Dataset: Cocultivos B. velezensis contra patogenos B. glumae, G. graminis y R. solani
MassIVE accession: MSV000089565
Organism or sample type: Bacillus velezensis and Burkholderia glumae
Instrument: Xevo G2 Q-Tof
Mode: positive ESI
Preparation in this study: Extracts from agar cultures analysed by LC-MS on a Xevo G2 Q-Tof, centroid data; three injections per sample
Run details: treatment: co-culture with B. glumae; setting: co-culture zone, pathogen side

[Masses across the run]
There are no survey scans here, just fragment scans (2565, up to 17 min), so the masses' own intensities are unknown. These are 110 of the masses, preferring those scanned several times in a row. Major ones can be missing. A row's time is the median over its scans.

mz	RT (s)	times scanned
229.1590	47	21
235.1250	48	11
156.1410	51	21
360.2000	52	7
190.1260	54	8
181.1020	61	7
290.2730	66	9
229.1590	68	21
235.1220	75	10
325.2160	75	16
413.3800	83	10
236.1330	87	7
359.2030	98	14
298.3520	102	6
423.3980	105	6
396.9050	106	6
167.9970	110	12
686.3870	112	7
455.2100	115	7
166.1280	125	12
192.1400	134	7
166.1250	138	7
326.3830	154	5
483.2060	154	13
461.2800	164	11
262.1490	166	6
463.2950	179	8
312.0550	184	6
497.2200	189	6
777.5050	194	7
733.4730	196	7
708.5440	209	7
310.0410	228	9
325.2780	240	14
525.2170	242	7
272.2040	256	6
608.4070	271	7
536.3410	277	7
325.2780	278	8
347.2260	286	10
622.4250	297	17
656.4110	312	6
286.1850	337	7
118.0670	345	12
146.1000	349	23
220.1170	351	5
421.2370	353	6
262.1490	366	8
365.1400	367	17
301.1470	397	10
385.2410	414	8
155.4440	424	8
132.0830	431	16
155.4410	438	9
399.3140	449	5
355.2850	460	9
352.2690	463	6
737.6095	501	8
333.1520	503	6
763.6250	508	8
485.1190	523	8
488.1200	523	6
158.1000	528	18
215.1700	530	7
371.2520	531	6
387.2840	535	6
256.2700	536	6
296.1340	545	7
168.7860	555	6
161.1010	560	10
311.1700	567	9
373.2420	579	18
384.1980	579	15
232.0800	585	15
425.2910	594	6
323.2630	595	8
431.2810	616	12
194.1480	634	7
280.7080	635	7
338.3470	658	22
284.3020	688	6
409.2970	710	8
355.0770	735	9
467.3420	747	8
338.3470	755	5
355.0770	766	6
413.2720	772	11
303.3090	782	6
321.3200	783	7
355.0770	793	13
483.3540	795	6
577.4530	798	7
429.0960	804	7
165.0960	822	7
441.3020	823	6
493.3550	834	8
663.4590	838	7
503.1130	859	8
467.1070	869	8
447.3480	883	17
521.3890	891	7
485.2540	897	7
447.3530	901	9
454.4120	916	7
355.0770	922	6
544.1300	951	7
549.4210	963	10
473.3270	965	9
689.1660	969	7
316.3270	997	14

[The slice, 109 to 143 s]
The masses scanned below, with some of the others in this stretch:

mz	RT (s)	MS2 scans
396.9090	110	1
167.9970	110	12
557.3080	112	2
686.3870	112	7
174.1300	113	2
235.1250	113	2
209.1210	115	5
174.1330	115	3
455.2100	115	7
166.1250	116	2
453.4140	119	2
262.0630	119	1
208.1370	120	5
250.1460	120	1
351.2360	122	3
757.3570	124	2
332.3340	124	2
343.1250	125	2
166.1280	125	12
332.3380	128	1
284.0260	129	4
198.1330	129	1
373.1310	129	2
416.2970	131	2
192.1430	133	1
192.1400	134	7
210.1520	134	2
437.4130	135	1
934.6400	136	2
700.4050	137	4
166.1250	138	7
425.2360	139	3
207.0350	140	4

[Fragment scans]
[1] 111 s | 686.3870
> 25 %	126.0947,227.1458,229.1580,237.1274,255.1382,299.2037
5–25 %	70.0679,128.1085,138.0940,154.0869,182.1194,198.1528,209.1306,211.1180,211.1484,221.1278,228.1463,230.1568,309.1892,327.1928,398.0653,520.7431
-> Fragments with one fitting formula: 128.1085 C7H14NO+. No formula scored well. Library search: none.

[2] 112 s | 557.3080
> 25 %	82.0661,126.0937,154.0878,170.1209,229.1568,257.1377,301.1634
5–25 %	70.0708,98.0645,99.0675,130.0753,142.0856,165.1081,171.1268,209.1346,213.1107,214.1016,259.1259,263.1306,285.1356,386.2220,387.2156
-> Fragments with one fitting formula: 154.0878 C8H12NO2+, 82.0661 C5H8N+. No formula scored well. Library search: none.

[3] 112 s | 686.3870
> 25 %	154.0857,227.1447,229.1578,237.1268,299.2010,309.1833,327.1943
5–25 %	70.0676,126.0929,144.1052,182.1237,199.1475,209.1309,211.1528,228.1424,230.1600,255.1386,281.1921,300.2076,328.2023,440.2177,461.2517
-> Fragments with one fitting formula: 126.0929 C7H12NO+. No formula scored well. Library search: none.

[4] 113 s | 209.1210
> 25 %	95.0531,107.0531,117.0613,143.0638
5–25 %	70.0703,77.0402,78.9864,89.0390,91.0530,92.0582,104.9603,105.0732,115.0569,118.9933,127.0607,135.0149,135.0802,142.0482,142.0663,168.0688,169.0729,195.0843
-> Fragments with one fitting formula: 142.0663 C10H8N+. No formula scored well. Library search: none.

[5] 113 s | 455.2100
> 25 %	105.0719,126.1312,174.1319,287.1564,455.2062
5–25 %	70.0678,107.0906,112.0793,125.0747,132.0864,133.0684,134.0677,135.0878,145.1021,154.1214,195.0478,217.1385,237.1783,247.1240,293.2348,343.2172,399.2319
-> Fragments with one fitting formula: 145.1021 C11H13+. No formula scored well. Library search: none.

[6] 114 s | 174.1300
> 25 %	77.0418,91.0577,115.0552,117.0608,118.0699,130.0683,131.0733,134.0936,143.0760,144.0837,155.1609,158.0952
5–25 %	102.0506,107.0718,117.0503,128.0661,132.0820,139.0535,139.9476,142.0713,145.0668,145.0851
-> Neutral losses: C3H6 to 132.0820, C3H9N to 115.0552. Fragments with one fitting formula: 132.0820 C9H10N+, 115.0552 C9H7+. No formula scored well. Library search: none.

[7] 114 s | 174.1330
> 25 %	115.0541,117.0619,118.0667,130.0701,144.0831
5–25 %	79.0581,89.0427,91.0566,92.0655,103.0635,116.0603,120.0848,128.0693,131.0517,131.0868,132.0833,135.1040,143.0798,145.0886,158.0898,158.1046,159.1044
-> No formula scored well. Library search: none.

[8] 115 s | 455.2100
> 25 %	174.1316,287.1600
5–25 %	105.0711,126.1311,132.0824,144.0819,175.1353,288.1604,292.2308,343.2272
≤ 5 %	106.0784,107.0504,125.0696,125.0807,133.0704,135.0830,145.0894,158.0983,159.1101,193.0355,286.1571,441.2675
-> Fragments with one fitting formula: 144.0819 C10H10N+, 132.0824 C9H10N+, 105.0711 C8H9+. No formula scored well. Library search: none.

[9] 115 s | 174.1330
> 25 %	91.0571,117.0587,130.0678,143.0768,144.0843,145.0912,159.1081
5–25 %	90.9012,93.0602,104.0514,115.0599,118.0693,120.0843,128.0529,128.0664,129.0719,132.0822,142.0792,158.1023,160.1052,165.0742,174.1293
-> Neutral losses: C4H8 to 118.0693, C3H9N to 115.0599. No formula scored well. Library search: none.

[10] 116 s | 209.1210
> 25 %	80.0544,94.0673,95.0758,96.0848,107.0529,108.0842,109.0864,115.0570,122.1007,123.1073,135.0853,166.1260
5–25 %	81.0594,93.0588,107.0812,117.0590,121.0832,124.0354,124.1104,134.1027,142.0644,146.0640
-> No formula scored well. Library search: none.

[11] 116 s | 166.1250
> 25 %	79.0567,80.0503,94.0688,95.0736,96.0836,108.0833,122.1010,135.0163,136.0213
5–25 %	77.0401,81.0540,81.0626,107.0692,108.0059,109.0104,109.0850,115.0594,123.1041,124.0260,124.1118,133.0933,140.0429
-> Best ion formula, uncertain: C10H16NO+. Much of the strong signal is not assigned to this ion.

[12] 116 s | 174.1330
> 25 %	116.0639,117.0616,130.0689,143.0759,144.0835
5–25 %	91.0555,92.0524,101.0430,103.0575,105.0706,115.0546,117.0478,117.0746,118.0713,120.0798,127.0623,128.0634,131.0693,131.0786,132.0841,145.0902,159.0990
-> No formula scored well. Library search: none.

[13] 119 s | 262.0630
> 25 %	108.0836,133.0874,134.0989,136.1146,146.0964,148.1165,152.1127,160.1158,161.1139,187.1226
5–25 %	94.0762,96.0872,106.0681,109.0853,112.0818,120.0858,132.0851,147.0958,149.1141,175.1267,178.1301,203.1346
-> No formula scored well. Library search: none.

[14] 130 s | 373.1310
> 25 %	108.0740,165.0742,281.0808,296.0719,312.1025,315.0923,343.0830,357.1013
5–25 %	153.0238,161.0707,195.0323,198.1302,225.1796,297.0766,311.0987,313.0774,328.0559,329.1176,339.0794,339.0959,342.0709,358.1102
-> Tentatively Sinensetin, COc1ccc(-c2cc(=O)c3c(OC)c(OC)c(OC)cc3o2)cc1OC or a related isomer (C20H20O7, [M+H]+). Much of the strong signal is not assigned to this ion.

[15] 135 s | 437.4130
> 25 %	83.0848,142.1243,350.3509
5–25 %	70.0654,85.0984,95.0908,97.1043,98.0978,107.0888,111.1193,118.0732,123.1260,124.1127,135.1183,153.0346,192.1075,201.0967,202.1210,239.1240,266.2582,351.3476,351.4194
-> Best ion formula, uncertain: C27H53N2O2+.

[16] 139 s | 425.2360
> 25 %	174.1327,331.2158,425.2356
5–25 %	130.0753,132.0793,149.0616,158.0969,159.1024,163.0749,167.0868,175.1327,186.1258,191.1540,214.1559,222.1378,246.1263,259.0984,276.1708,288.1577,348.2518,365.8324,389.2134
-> Best ion formula, uncertain: C26H33O5+. A better scan would help confirm this.

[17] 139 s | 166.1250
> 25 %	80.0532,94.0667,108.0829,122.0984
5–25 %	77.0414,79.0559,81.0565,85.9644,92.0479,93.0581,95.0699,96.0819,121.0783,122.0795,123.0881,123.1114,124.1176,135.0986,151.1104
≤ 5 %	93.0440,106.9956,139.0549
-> Best ion formula, uncertain: C10H16NO+. Much of the strong signal is not assigned to this ion.

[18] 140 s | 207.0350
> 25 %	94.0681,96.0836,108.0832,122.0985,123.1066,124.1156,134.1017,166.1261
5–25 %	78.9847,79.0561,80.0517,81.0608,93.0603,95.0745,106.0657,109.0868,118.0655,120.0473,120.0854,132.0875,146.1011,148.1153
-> No formula scored well. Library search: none.

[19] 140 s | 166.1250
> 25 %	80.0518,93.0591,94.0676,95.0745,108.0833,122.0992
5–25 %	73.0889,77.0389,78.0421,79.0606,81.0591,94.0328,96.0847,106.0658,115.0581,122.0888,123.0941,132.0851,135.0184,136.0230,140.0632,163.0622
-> Best ion formula, uncertain: C10H16NO+. Much of the strong signal is not assigned to this ion.

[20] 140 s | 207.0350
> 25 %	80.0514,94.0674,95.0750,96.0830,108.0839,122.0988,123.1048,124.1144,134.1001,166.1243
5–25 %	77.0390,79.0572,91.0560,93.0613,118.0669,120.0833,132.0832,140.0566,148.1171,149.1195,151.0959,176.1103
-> No formula scored well. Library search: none.

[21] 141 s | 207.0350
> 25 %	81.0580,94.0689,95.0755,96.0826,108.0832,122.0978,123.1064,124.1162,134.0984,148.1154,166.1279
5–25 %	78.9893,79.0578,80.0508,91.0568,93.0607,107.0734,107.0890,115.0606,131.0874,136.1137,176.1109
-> Fragments with one fitting formula: 80.0508 C5H6N+. No formula scored well. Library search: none.

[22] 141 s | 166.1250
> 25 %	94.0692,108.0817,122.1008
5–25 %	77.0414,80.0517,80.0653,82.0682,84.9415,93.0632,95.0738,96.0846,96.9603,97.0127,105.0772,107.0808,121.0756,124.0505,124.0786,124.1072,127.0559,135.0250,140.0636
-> Neutral losses: C3H6 to 124.0786. Fragments with one fitting formula: 108.0817 C7H10N+. No formula scored well. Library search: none.

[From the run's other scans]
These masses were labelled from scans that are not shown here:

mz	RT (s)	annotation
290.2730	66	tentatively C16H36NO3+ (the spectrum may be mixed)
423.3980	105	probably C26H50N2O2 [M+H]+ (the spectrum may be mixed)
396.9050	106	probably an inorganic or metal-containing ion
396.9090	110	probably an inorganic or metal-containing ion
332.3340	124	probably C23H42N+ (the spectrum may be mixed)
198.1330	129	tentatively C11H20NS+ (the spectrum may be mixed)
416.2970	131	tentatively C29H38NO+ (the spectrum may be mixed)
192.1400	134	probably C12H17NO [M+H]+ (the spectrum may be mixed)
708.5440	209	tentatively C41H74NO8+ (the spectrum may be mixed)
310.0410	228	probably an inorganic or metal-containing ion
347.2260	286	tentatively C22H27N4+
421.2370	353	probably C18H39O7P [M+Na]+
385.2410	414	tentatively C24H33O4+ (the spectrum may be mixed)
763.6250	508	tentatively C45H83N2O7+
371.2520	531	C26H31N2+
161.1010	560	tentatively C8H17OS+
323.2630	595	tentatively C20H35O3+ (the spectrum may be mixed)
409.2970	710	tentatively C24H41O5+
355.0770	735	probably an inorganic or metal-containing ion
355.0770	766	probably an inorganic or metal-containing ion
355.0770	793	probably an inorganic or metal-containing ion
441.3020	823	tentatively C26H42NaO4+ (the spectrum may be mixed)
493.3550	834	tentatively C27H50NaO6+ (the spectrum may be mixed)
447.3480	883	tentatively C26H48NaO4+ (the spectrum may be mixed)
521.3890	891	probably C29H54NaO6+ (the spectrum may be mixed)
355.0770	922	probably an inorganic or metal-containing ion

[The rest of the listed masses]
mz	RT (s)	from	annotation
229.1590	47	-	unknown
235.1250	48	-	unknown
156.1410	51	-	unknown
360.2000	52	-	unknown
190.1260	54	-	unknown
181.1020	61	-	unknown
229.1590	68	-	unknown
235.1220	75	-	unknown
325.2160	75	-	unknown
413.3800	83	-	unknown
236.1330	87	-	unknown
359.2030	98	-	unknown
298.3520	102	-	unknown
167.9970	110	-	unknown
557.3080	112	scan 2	unknown
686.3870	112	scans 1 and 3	unknown
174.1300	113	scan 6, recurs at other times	unknown (perhaps background, or a peak's tail)
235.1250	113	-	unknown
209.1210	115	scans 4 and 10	unknown
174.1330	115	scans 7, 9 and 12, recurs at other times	unknown (perhaps background, or a peak's tail)
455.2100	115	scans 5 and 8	unknown
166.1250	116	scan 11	tentatively C10H16NO+ (the spectrum may be mixed)
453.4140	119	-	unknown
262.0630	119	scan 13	unknown
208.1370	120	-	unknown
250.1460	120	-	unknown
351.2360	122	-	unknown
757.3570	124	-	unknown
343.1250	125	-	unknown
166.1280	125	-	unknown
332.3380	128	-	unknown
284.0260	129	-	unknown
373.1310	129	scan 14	tentatively Sinensetin or an isomer, C20H20O7 [M+H]+ (the spectrum may be mixed)
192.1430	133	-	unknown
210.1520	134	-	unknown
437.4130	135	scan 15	tentatively C27H53N2O2+
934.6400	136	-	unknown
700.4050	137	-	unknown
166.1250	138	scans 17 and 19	tentatively C10H16NO+ (the spectrum may be mixed)
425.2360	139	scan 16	tentatively C26H33O5+
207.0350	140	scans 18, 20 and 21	unknown
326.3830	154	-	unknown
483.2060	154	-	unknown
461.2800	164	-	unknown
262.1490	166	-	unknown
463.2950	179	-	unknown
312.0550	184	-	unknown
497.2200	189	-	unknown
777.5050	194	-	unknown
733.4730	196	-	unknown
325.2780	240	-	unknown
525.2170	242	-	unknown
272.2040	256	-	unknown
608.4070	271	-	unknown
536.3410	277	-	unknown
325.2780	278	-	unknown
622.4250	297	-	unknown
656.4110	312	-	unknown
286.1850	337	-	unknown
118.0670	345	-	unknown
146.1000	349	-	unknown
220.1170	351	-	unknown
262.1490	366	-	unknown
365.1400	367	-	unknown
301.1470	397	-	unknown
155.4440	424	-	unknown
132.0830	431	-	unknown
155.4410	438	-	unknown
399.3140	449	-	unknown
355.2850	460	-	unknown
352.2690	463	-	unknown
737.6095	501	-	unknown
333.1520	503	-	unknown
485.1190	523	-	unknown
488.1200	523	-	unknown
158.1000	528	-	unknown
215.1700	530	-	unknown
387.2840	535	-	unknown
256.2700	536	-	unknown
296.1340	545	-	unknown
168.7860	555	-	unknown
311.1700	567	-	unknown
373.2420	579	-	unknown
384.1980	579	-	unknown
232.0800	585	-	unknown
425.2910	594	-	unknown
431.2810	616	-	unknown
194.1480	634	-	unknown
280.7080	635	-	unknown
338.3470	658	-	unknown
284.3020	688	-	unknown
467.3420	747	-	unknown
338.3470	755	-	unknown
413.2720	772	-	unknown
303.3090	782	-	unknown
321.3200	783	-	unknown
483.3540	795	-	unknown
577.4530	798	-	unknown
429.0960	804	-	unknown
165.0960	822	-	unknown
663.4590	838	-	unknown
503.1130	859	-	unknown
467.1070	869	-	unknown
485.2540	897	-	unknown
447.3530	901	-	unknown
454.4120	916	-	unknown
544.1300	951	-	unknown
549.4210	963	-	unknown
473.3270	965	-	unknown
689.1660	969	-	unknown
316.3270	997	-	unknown